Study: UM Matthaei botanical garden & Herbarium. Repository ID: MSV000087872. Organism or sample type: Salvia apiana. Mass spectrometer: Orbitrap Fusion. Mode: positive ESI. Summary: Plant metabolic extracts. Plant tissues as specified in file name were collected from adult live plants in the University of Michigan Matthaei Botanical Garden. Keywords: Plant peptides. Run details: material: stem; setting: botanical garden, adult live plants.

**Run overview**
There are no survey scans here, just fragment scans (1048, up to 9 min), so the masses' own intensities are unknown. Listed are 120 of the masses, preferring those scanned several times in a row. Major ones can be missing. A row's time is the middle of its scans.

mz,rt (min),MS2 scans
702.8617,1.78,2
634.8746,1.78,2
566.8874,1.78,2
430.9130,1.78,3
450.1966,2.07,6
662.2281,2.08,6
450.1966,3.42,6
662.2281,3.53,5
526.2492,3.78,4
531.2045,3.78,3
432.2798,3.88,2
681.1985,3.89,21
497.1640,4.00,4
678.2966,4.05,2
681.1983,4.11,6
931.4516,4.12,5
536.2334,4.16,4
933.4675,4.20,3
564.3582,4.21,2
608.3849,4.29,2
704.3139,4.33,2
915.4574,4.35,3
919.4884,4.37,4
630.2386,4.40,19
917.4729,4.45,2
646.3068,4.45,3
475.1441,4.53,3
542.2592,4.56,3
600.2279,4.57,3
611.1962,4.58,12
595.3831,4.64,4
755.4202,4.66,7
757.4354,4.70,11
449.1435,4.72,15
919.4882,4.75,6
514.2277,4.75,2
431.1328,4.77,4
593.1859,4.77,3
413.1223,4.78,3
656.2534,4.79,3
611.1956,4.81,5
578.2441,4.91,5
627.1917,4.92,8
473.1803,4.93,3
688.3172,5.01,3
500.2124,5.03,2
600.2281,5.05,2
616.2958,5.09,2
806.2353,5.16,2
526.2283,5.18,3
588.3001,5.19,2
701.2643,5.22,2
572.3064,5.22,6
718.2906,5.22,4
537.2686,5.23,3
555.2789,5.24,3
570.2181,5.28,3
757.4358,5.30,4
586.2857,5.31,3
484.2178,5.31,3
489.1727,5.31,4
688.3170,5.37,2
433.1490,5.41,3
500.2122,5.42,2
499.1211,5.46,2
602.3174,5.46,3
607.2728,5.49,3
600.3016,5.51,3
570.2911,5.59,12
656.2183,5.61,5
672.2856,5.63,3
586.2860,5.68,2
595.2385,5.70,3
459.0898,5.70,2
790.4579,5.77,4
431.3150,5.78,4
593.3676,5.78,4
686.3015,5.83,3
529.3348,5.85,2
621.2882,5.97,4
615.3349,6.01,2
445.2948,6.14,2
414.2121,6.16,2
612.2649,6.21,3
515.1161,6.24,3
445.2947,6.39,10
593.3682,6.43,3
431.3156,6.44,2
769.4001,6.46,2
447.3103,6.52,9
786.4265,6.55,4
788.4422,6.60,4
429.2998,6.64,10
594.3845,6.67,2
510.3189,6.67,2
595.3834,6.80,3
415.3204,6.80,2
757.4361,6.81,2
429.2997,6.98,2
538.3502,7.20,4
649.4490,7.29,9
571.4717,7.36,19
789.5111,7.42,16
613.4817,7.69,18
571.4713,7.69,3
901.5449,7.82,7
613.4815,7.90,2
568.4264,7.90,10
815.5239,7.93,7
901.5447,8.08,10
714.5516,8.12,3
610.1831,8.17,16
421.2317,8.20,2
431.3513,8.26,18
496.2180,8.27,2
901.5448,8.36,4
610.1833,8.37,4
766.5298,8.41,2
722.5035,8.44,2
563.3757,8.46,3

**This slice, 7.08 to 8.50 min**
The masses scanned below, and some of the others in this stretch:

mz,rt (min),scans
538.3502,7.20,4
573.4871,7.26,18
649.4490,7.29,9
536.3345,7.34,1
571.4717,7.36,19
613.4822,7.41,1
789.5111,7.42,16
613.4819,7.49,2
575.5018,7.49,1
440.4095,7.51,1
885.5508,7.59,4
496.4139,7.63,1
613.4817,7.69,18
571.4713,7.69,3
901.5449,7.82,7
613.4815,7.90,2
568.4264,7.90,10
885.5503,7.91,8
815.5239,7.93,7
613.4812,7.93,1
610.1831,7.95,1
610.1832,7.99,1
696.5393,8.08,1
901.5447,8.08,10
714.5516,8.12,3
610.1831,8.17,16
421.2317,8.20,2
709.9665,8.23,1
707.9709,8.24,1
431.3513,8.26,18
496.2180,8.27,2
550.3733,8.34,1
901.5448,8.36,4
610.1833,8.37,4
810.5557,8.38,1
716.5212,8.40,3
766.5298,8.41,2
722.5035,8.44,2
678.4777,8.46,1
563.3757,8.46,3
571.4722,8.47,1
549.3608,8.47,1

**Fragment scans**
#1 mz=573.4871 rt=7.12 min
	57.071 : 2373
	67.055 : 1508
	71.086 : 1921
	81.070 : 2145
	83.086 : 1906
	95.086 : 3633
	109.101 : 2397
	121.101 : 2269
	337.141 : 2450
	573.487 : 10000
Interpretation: Tentative composition C37H65O4+.
Annotated peaks: 57.071: C4H9+; 67.055: C5H7+; 71.086: C5H11+; 81.070: C6H9+; 83.086: C6H11+; 95.086: C7H11+; 109.101: C8H13+; 121.101: C9H13+; 573.487: C37H65O4+ (precursor)

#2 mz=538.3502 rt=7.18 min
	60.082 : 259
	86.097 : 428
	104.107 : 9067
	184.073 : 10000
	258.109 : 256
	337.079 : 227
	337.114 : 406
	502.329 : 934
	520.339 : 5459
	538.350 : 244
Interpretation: Probably LPC 18:1;O, C26H52NO8P, as [M+H]+. Confidence 0.89.
Annotated peaks: 86.097: C5H12N+; 104.107: C5H14NO+; 184.073: C5H15NO4P+; 502.329: C26H49NO6P+ (2 H2O lost); 520.339: C26H51NO7P+ (H2O lost); 538.350: C26H53NO8P+ (precursor)

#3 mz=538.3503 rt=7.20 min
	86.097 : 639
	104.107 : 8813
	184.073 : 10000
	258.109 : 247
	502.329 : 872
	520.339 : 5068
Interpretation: Lipid LPC 18:1;O (C26H52NO8P, [M+H]+); chains and positions are not fixed. Confidence 0.90.
Annotated peaks: 86.097: C5H12N+; 104.107: C5H14NO+; 184.073: C5H15NO4P+; 502.329: C26H49NO6P+ (2 H2O lost); 520.339: C26H51NO7P+ (H2O lost)

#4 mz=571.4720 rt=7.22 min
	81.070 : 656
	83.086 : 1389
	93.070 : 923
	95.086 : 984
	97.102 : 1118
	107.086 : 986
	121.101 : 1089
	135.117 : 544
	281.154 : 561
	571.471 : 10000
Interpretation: Tentative composition C37H63O4+.
Annotated peaks: 81.070: C6H9+; 83.086: C6H11+; 93.070: C7H9+; 95.086: C7H11+; 97.102: C7H13+; 107.086: C8H11+; 121.101: C9H13+; 135.117: C10H15+; 281.154: C19H21O2+; 571.471: C37H63O4+ (precursor)

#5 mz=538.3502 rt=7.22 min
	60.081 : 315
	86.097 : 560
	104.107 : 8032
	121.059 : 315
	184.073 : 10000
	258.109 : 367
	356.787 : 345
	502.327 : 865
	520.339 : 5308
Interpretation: Probably LPC 18:1;O, C26H52NO8P, as [M+H]+. Confidence 0.90.
Annotated peaks: 86.097: C5H12N+; 104.107: C5H14NO+; 184.073: C5H15NO4P+; 502.327: C26H49NO6P+ (2 H2O lost); 520.339: C26H51NO7P+ (H2O lost)

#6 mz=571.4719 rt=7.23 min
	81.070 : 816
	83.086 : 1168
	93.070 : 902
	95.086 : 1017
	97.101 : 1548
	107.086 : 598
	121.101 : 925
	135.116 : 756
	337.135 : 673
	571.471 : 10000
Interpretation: Tentative composition C37H63O4+.
Annotated peaks: 81.070: C6H9+; 83.086: C6H11+; 93.070: C7H9+; 95.086: C7H11+; 97.101: C7H13+; 107.086: C8H11+; 121.101: C9H13+; 135.116: C10H15+; 571.471: C37H63O4+ (precursor)

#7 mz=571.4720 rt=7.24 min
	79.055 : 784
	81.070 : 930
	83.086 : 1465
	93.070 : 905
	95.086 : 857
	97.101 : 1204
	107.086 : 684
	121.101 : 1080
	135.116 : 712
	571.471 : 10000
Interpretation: Tentative composition C37H63O4+.
Annotated peaks: 79.055: C6H7+; 81.070: C6H9+; 83.086: C6H11+; 93.070: C7H9+; 95.086: C7H11+; 97.101: C7H13+; 107.086: C8H11+; 121.101: C9H13+; 135.116: C10H15+; 571.471: C37H63O4+ (precursor)

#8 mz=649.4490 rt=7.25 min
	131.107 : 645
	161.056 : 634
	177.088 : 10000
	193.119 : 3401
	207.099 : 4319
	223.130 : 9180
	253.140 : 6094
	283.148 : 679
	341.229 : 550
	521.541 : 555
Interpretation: Small ions: 131.107 C7H15O2+. Candidate ion formulas, none certain: C32H66NaO11+, score 0.16.

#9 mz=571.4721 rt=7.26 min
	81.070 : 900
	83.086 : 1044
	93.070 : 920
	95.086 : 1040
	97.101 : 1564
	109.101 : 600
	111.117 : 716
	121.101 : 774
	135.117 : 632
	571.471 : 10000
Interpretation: Tentative composition C37H63O4+.
Annotated peaks: 81.070: C6H9+; 83.086: C6H11+; 93.070: C7H9+; 95.086: C7H11+; 97.101: C7H13+; 109.101: C8H13+; 111.117: C8H15+; 121.101: C9H13+; 135.117: C10H15+; 571.471: C37H63O4+ (precursor)

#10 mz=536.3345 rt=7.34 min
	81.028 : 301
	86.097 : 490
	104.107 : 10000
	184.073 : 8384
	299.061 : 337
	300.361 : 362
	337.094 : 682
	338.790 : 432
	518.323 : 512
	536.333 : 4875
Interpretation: A weak lead: LPC 18:2;O, C26H50NO8P, [M+H]+. Confidence 0.94.
Annotated peaks: 86.097: C5H12N+; 104.107: C5H14NO+; 184.073: C5H15NO4P+; 518.323: C26H49NO7P+ (H2O lost); 536.333: C26H51NO8P+ (precursor)

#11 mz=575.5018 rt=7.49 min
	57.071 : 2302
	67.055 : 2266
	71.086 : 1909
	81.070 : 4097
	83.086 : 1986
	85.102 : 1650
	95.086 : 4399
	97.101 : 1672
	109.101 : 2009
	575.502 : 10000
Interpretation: Ion formula C37H67O4+; adduct and structure open. Confidence 1.00. Class: Glycerolipids.
Annotated peaks: 57.071: C4H9+; 67.055: C5H7+; 71.086: C5H11+; 81.070: C6H9+; 83.086: C6H11+; 85.102: C6H13+; 95.086: C7H11+; 97.101: C7H13+; 109.101: C8H13+; 575.502: C37H67O4+ (precursor)

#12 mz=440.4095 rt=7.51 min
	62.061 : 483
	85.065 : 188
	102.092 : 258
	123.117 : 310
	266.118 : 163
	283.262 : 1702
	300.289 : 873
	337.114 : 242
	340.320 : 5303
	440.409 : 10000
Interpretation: Ion C27H54NO3+, likely [M+H]+ of C27H53NO3; structure open. Confidence 0.96.
Annotated peaks: 62.061: C2H8NO+; 102.092: C5H12NO+; 123.117: C9H15+; 283.262: C18H35O2+; 300.289: C18H38NO2+; 340.320: C21H42NO2+; 440.409: C27H54NO3+ (precursor)
Possible structures for C27H53NO3 [M+H]+ (probability): CCCCCCCCCCCCCCCC(=O)OCCN1C(C)(C)CC(O)CC1(C)C (in silico) (0.20); other (0.80)

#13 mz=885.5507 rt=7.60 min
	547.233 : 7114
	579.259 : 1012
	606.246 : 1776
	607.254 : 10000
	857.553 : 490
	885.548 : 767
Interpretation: Tentatively Pheophytin-b, C=Cc1c(C)c2cc3nc(c4c5[nH]c(cc6nc(cc1[nH]2)C(C=O)=C6CC)c(C)c5C(=O)C4C(=O)OC)C(CCC(=O)OCC=C(C)CCCC(C)CCCC(C)CCCC(C)C)C3C or a related isomer (C55H72N4O6, [M+H]+). Confidence 0.67. Class: Tetrapyrroles and derivatives.
Annotated peaks: 547.233: C33H31N4O4+; 579.259: C34H35N4O5+; 606.246: C35H34N4O6+•; 607.254: C35H35N4O6+; 857.553: C54H73N4O5+ (CO lost); 885.548: C55H73N4O6+ (precursor)

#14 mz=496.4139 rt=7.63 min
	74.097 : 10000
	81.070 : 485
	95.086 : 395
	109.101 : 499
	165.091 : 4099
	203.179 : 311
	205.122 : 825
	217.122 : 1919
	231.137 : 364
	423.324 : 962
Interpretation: Candidate ion formulas, none certain: C33H54NO2+, score 0.85. Under C33H54NO2+: fragment formulas: 423.324 C29H43O2+, 217.122 C14H17O2+, 205.122 C13H17O2+, 165.091 C10H13O2+, 109.101 C8H13+, 81.070 C6H9+, 74.097 C4H12N+.

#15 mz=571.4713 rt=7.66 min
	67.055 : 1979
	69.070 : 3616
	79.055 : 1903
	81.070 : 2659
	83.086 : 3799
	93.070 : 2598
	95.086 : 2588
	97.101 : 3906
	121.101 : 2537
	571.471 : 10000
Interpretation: Tentative composition C37H63O4+.
Annotated peaks: 67.055: C5H7+; 69.070: C5H9+; 79.055: C6H7+; 81.070: C6H9+; 83.086: C6H11+; 93.070: C7H9+; 95.086: C7H11+; 97.101: C7H13+; 121.101: C9H13+; 571.471: C37H63O4+ (precursor)

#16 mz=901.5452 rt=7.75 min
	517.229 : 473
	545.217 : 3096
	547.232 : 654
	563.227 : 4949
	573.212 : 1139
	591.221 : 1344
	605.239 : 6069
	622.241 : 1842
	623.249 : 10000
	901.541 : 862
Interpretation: Tentative composition C55H73N4O7+. Confidence 0.64.
Annotated peaks: 545.217: C33H29N4O4+; 547.232: C33H31N4O4+; 563.227: C33H31N4O5+; 573.212: C34H29N4O5+; 591.221: C34H31N4O6+; 605.239: C35H33N4O6+; 622.241: C35H34N4O7+•; 623.249: C35H35N4O7+; 901.541: C55H73N4O7+ (precursor)
Possible structures for C55H72N4O7 [M+H]+ (probability): C=CC1=C(C)C2=NC1=CC1=NC(=C(CC)C1=CO)C=c1[nH]c3c(c1C)C(=O)C(O)(C(=O)OC)C=3C1=NC(=C2)C(C)C1CCC(=O)OCC=C(C)CCCC(C)CCCC(C)CCCC(C)C (0.50); other (0.50)

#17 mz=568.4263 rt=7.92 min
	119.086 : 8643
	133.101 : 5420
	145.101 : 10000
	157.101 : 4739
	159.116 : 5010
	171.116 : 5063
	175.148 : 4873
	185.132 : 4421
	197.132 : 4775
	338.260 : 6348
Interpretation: Small ions: 171.116 C13H15+, 159.116 C12H15+, 157.101 C12H13+, 145.101 C11H13+, 133.101 C10H13+, 119.086 C9H11+. Candidate ion formulas, none certain: C38H54N3O+, score 0.16.

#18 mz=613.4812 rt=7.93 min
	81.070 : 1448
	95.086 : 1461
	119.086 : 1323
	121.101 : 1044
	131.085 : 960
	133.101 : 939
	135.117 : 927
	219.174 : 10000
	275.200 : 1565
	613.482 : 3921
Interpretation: Tentative composition C39H65O5+.
Annotated peaks: 81.070: C6H9+; 95.086: C7H11+; 119.086: C9H11+; 121.101: C9H13+; 131.085: C10H11+; 133.101: C10H13+; 135.117: C10H15+; 219.174: C15H23O+; 275.200: C18H27O2+; 613.482: C39H65O5+ (precursor)

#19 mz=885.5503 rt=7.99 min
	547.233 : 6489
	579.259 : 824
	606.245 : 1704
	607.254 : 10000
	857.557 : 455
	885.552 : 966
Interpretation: Tentatively Pheophytin-b, C=Cc1c(C)c2cc3nc(c4c5[nH]c(cc6nc(cc1[nH]2)C(C=O)=C6CC)c(C)c5C(=O)C4C(=O)OC)C(CCC(=O)OCC=C(C)CCCC(C)CCCC(C)CCCC(C)C)C3C or a related isomer (C55H72N4O6, [M+H]+). Confidence 0.67.
Annotated peaks: 547.233: C33H31N4O4+; 579.259: C34H35N4O5+; 606.245: C35H34N4O6+•; 607.254: C35H35N4O6+; 857.557: C54H73N4O5+ (CO lost); 885.552: C55H73N4O6+ (precursor)

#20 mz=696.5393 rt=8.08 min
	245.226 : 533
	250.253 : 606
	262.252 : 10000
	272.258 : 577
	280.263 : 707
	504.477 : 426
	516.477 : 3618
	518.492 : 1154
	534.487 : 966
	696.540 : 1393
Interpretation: Ion C40H74NO8+, likely [M+H]+ of C40H73NO8; structure open. Confidence 0.97. Class: Sphingolipids.
Annotated peaks: 245.226: C18H29+; 250.253: C17H32N+; 262.252: C18H32N+; 272.258: C16H34NO2+; 280.263: C18H34NO+; 504.477: C33H62NO2+; 516.477: C34H62NO2+; 518.492: C34H64NO2+; 534.487: C34H64NO3+; 696.540: C40H74NO8+ (precursor)

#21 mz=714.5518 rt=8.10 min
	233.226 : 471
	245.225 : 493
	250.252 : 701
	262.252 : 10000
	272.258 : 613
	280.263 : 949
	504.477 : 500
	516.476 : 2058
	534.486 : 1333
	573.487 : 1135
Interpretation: A weak lead: HexCer 34:2;O3, C40H75NO9, [M+H]+. Confidence 0.63.
Annotated peaks: 233.226: C17H29+; 250.252: C17H32N+; 262.252: C18H32N+; 272.258: C16H34NO2+; 280.263: C18H34NO+; 504.477: C33H62NO2+; 516.476: C34H62NO2+; 534.486: C34H64NO3+; 573.487: C37H65O4+

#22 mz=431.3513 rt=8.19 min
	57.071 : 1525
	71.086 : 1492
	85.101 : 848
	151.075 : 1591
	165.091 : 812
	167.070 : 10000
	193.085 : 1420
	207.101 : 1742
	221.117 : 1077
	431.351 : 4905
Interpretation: Ion formula C28H47O3+; adduct and structure open. Confidence 0.99.
Annotated peaks: 57.071: C4H9+; 71.086: C5H11+; 85.101: C6H13+; 151.075: C9H11O2+; 165.091: C10H13O2+; 167.070: C9H11O3+; 193.085: C11H13O3+; 207.101: C12H15O3+; 221.117: C13H17O3+; 431.351: C28H47O3+ (precursor)

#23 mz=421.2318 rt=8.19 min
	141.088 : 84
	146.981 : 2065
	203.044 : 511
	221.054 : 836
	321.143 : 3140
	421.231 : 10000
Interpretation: Ion C18H39NaO7P+, likely [M+Na]+ of C18H39O7P; structure open. Confidence 1.00. Class: Organic phosphoric acids and derivatives.
Annotated peaks: 146.981: C2H5NaO4P+; 203.044: C6H13NaO4P+; 221.054: C6H15NaO5P+; 321.143: C12H27NaO6P+; 421.231: C18H39NaO7P+ (precursor)
Possible structures for C18H39O7P [M+Na]+ (probability): Tri(butoxyethyl)phosphate, CCCCOCCOP(=O)(OCCOCCCC)OCCOCCCC (0.17); other (0.83)

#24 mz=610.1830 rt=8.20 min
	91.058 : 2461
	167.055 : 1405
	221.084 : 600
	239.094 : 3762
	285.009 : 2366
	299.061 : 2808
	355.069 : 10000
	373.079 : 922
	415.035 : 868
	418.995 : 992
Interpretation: Reads as siloxane background ion. Confidence 0.95.

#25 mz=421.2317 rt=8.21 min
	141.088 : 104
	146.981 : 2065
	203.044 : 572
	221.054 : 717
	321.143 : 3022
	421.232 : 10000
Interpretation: Ion C18H39NaO7P+, likely [M+Na]+ of C18H39O7P; structure open. Confidence 1.00. Class: Organic phosphoric acids and derivatives.
Annotated peaks: 146.981: C2H5NaO4P+; 203.044: C6H13NaO4P+; 221.054: C6H15NaO5P+; 321.143: C12H27NaO6P+; 421.232: C18H39NaO7P+ (precursor)
Possible structures for C18H39O7P [M+Na]+ (probability): Tri(butoxyethyl)phosphate, CCCCOCCOP(=O)(OCCOCCCC)OCCOCCCC (0.17); other (0.83)

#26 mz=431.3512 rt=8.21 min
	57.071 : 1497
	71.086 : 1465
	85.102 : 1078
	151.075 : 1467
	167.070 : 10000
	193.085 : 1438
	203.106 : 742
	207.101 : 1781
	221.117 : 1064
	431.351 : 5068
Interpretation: Ion formula C28H47O3+; adduct and structure open. Confidence 0.99. Class: Prenol lipids.
Annotated peaks: 57.071: C4H9+; 71.086: C5H11+; 85.102: C6H13+; 151.075: C9H11O2+; 167.070: C9H11O3+; 193.085: C11H13O3+; 203.106: C13H15O2+; 207.101: C12H15O3+; 221.117: C13H17O3+; 431.351: C28H47O3+ (precursor)

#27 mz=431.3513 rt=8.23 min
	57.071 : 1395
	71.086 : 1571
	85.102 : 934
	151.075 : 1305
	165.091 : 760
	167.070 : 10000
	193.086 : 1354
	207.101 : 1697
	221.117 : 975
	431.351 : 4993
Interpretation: Ion formula C28H47O3+; adduct and structure open. Confidence 0.99.
Annotated peaks: 57.071: C4H9+; 71.086: C5H11+; 85.102: C6H13+; 151.075: C9H11O2+; 165.091: C10H13O2+; 167.070: C9H11O3+; 193.086: C11H13O3+; 207.101: C12H15O3+; 221.117: C13H17O3+; 431.351: C28H47O3+ (precursor)

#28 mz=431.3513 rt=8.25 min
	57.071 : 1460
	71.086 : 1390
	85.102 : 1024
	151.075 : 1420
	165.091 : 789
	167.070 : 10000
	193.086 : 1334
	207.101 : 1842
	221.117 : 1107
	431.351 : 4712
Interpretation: Ion formula C28H47O3+; adduct and structure open. Confidence 0.99. Class: Prenol lipids.
Annotated peaks: 57.071: C4H9+; 71.086: C5H11+; 85.102: C6H13+; 151.075: C9H11O2+; 165.091: C10H13O2+; 167.070: C9H11O3+; 193.086: C11H13O3+; 207.101: C12H15O3+; 221.117: C13H17O3+; 431.351: C28H47O3+ (precursor)

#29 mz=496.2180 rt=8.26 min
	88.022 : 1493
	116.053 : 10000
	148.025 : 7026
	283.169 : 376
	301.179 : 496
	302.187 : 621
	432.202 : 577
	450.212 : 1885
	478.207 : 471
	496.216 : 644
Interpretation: Mass differences fit CH2O2 to 450.212. Candidate ion formulas, none certain: C25H38NO5S2+, score 0.34.

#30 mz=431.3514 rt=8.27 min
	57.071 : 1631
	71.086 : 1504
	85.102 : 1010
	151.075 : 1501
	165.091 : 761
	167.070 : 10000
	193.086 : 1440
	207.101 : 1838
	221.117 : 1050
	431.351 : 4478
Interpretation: Ion formula C28H47O3+; adduct and structure open. Confidence 0.99. Class: Prenol lipids.
Annotated peaks: 57.071: C4H9+; 71.086: C5H11+; 85.102: C6H13+; 151.075: C9H11O2+; 165.091: C10H13O2+; 167.070: C9H11O3+; 193.086: C11H13O3+; 207.101: C12H15O3+; 221.117: C13H17O3+; 431.351: C28H47O3+ (precursor)

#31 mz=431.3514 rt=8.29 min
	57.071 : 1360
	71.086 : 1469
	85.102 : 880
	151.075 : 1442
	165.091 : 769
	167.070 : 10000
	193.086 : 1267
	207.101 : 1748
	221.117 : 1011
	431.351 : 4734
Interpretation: Ion formula C28H47O3+; adduct and structure open. Confidence 0.99. Class: Prenol lipids.
Annotated peaks: 57.071: C4H9+; 71.086: C5H11+; 85.102: C6H13+; 151.075: C9H11O2+; 165.091: C10H13O2+; 167.070: C9H11O3+; 193.086: C11H13O3+; 207.101: C12H15O3+; 221.117: C13H17O3+; 431.351: C28H47O3+ (precursor)

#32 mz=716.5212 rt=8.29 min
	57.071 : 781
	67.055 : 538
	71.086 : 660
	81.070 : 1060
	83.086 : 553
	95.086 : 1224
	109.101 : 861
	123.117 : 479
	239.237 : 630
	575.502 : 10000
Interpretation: Level 3: PE 34:2 | C39H74NO8P | [M+H]+. Sum composition; the individual chains are not resolved.
Annotated peaks: 57.071: C4H9+; 67.055: C5H7+; 71.086: C5H11+; 81.070: C6H9+; 83.086: C6H11+; 95.086: C7H11+; 109.101: C8H13+; 123.117: C9H15+; 239.237: C16H31O+; 575.502: C37H67O4+

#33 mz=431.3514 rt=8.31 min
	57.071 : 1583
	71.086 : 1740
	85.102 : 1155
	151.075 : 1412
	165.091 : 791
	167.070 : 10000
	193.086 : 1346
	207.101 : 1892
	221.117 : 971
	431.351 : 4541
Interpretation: Ion formula C28H47O3+; adduct and structure open. Confidence 0.99. Class: Prenol lipids.
Annotated peaks: 57.071: C4H9+; 71.086: C5H11+; 85.102: C6H13+; 151.075: C9H11O2+; 165.091: C10H13O2+; 167.070: C9H11O3+; 193.086: C11H13O3+; 207.101: C12H15O3+; 221.117: C13H17O3+; 431.351: C28H47O3+ (precursor)

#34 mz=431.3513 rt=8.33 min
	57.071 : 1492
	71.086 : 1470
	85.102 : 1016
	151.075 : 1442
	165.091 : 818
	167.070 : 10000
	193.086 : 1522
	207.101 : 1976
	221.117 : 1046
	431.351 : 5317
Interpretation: Ion formula C28H47O3+; adduct and structure open. Confidence 0.99. Class: Prenol lipids.
Annotated peaks: 57.071: C4H9+; 71.086: C5H11+; 85.102: C6H13+; 151.075: C9H11O2+; 165.091: C10H13O2+; 167.070: C9H11O3+; 193.086: C11H13O3+; 207.101: C12H15O3+; 221.117: C13H17O3+; 431.351: C28H47O3+ (precursor)

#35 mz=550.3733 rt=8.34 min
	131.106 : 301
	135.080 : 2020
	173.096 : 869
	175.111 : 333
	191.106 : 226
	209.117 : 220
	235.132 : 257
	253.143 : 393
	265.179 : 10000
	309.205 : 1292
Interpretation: [M+NH4]+ of C31H48O7; best candidate, uncertain: CCCCOCCOCC(O)COc1ccc(C(C)(C)c2ccc(OCC(O)COCCCC)cc2)cc1. Confidence 0.65. Class: Benzene and substituted derivatives.
Annotated peaks: 135.080: C9H11O+; 173.096: C12H13O+; 265.179: C16H25O3+; 309.205: C18H29O4+
Possible structures for C31H48O7 [M+NH4]+ (probability): CCCCOCCOCC(O)COc1ccc(C(C)(C)c2ccc(OCC(O)COCCCC)cc2)cc1 (0.65); CC(C)COCCOCC(O)COc1ccc(C(C)(C)c2ccc(OCC(O)COCC(C)C)cc2)cc1 (in silico) (0.03); other (0.32)

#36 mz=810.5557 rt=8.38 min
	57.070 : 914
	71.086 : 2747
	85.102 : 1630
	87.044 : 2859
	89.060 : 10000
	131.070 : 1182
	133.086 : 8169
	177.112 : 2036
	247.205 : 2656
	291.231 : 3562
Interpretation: Tentatively CCCCCCCCCc1ccc(OCCOCCOCCOCCOCCOCCOCCOCCOCCOCCOCCOCCOCCO)cc1 or a related isomer (C41H76O14, [M+NH4]+). Confidence 0.52.
Annotated peaks: 57.070: C4H9+; 71.086: C5H11+; 85.102: C6H13+; 87.044: C4H7O2+; 89.060: C4H9O2+; 131.070: C6H11O3+; 133.086: C6H13O3+; 177.112: C8H17O4+; 247.205: C17H27O+; 291.231: C19H31O2+
Possible structures for C41H76O14 [M+NH4]+ (probability): CCCCCCCCCc1ccc(OCCOCCOCCOCCOCCOCCOCCOCCOCCOCCOCCOCCOCCO)cc1 (0.23); CCCCCCC(C)(C)c1ccc(OCCOCCOCCOCCOCCOCCOCCOCCOCCOCCOCCOCCOCCO)cc1 (0.05); CCC(C)CCC(CC)c1ccc(OCCOCCOCCOCCOCCOCCOCCOCCOCCOCCOCCOCCOCCO)cc1 (0.05); CCCCCC(C)(CC)c1ccc(OCCOCCOCCOCCOCCOCCOCCOCCOCCOCCOCCOCCOCCO)cc1 (0.03); other (0.64)

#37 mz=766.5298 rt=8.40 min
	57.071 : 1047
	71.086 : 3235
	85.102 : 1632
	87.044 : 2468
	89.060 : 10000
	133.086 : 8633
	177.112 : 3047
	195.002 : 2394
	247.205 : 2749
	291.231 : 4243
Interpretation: Tentatively CCCCCCCCCc1ccc(OCCOCCOCCOCCOCCOCCOCCOCCOCCOCCOCCOCCO)cc1 or a related isomer (C39H72O13, [M+NH4]+). Confidence 0.52.
Annotated peaks: 57.071: C4H9+; 71.086: C5H11+; 85.102: C6H13+; 87.044: C4H7O2+; 89.060: C4H9O2+; 133.086: C6H13O3+; 177.112: C8H17O4+; 247.205: C17H27O+; 291.231: C19H31O2+
Possible structures for C39H72O13 [M+NH4]+ (probability): CCCCCCCCCc1ccc(OCCOCCOCCOCCOCCOCCOCCOCCOCCOCCOCCOCCO)cc1 (0.33); CCCCCCC(C)(C)c1ccc(OCCOCCOCCOCCOCCOCCOCCOCCOCCOCCOCCOCCO)cc1 (0.04); other (0.63)

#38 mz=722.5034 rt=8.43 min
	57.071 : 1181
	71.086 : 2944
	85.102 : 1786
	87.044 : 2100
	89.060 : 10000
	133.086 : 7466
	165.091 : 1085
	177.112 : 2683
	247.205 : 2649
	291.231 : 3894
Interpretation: Tentatively CCCCCCCCCc1ccc(OCCOCCOCCOCCOCCOCCOCCOCCOCCOCCOCCO)cc1 or a related isomer (C37H68O12, [M+NH4]+). Confidence 0.53. Class: Phenol ethers.
Annotated peaks: 57.071: C4H9+; 71.086: C5H11+; 85.102: C6H13+; 87.044: C4H7O2+; 89.060: C4H9O2+; 133.086: C6H13O3+; 165.091: C10H13O2+; 177.112: C8H17O4+; 247.205: C17H27O+; 291.231: C19H31O2+
Possible structures for C37H68O12 [M+NH4]+ (probability): CCCCCCCCCc1ccc(OCCOCCOCCOCCOCCOCCOCCOCCOCCOCCOCCO)cc1 (0.37); CCCCCCC(C)(C)c1ccc(OCCOCCOCCOCCOCCOCCOCCOCCOCCOCCOCCO)cc1 (0.11); CCC(C)CCC(CC)c1ccc(OCCOCCOCCOCCOCCOCCOCCOCCOCCOCCOCCO)cc1 (0.06); other (0.46)

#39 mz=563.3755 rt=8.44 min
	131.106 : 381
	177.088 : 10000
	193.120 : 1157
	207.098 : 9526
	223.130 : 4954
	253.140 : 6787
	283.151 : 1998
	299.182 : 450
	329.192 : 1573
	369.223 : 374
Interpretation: Candidate ion formulas, none certain: C27H56NaO10+, score 0.22.

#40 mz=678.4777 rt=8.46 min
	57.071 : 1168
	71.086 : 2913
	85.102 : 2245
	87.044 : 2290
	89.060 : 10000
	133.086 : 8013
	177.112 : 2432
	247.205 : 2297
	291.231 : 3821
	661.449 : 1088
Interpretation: Ion C35H68NO11+, likely [M+NH4]+ of C35H64O11; structure open. Confidence 0.97. Class: Phenol ethers.
Annotated peaks: 57.071: C4H9+; 71.086: C5H11+; 85.102: C6H13+; 87.044: C4H7O2+; 89.060: C4H9O2+; 133.086: C6H13O3+; 177.112: C8H17O4+; 247.205: C17H27O+; 291.231: C19H31O2+; 661.449: C35H65O11+ (NH3 lost)
Possible structures for C35H64O11 [M+NH4]+ (probability): CCCCCCCCCc1ccc(OCCOCCOCCOCCOCCOCCOCCOCCOCCOCCO)cc1 (0.29); CCCCCCC(C)(C)c1ccc(OCCOCCOCCOCCOCCOCCOCCOCCOCCOCCO)cc1 (0.14); CC(C)C(C)CC(C)(C)c1ccc(OCCOCCOCCOCCOCCOCCOCCOCCOCCOCCO)cc1 (0.06); CC(C)CCCCCCc1ccc(OCCOCCOCCOCCOCCOCCOCCOCCOCCOCCO)cc1 (0.03); other (0.48)

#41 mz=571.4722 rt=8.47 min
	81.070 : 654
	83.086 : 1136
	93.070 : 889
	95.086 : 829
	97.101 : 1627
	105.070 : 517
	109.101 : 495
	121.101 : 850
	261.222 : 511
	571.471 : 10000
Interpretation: Tentative composition C37H63O4+.
Annotated peaks: 81.070: C6H9+; 83.086: C6H11+; 93.070: C7H9+; 95.086: C7H11+; 97.101: C7H13+; 105.070: C8H9+; 109.101: C8H13+; 121.101: C9H13+; 261.222: C18H29O+; 571.471: C37H63O4+ (precursor)

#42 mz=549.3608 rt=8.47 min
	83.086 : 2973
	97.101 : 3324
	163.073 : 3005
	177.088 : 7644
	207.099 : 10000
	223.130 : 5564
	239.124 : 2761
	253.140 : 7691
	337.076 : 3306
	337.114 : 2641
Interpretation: Small ions: 97.101 C7H13+, 83.086 C6H11+.

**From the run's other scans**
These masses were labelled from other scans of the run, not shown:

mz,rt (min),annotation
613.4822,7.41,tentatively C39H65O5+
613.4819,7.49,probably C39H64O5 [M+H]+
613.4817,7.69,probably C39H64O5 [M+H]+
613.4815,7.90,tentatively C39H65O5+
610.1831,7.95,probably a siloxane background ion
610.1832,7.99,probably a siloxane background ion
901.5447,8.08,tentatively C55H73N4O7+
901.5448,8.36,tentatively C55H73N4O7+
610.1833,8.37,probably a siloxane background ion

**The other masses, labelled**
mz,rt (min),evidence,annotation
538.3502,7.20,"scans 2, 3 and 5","likely LPC 18:1;O, C26H52NO8P [M+H]+"
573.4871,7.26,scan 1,tentatively C37H65O4+
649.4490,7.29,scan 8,unknown
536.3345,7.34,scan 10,"tentatively LPC 18:2;O, C26H50NO8P [M+H]+"
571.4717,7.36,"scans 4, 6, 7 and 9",tentatively C37H63O4+
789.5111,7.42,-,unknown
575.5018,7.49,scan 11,C37H67O4+
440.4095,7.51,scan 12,probably C27H53NO3 [M+H]+
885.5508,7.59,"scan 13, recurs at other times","tentatively Pheophytin-b or an isomer, C55H72N4O6 [M+H]+ (perhaps background, or a peak's tail)"
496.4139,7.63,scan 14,unknown
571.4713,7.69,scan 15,tentatively C37H63O4+
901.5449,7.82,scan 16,tentatively C55H73N4O7+
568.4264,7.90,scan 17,unknown
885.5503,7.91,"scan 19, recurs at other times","tentatively Pheophytin-b or an isomer, C55H72N4O6 [M+H]+ (perhaps background, or a peak's tail)"
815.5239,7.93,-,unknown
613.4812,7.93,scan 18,tentatively C39H65O5+
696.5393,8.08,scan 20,probably C40H73NO8 [M+H]+
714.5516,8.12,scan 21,"tentatively HexCer 34:2;O3, C40H75NO9 [M+H]+"
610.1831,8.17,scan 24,probably a siloxane background ion
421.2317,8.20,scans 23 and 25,probably C18H39O7P [M+Na]+
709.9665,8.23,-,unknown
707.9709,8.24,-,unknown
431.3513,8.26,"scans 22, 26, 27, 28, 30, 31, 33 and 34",C28H47O3+
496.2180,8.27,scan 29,unknown
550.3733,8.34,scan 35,"tentatively CCCCOCCOCC(O)COc1ccc(C(C)(C)c2ccc(OCC(O)COCCCC)cc2)cc1, C31H48O7 [M+NH4]+, usually a lab contaminant"
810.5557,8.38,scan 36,"tentatively CCCCCCCCCc1ccc(OCCOCCOCCOCCOCCOCCOCCOCCOCCOCCOCCOCCOCCO)cc1 or an isomer, C41H76O14 [M+NH4]+, usually a lab contaminant"
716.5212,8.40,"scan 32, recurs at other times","PE 34:2, C39H74NO8P [M+H]+ (perhaps background, or a peak's tail)"
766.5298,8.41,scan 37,"tentatively CCCCCCCCCc1ccc(OCCOCCOCCOCCOCCOCCOCCOCCOCCOCCOCCOCCO)cc1 or an isomer, C39H72O13 [M+NH4]+, usually a lab contaminant"
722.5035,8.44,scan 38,"tentatively CCCCCCCCCc1ccc(OCCOCCOCCOCCOCCOCCOCCOCCOCCOCCOCCO)cc1 or an isomer, C37H68O12 [M+NH4]+, usually a lab contaminant"
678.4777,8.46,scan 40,probably C35H64O11 [M+NH4]+
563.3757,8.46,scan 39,unknown
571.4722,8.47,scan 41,tentatively C37H63O4+
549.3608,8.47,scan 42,unknown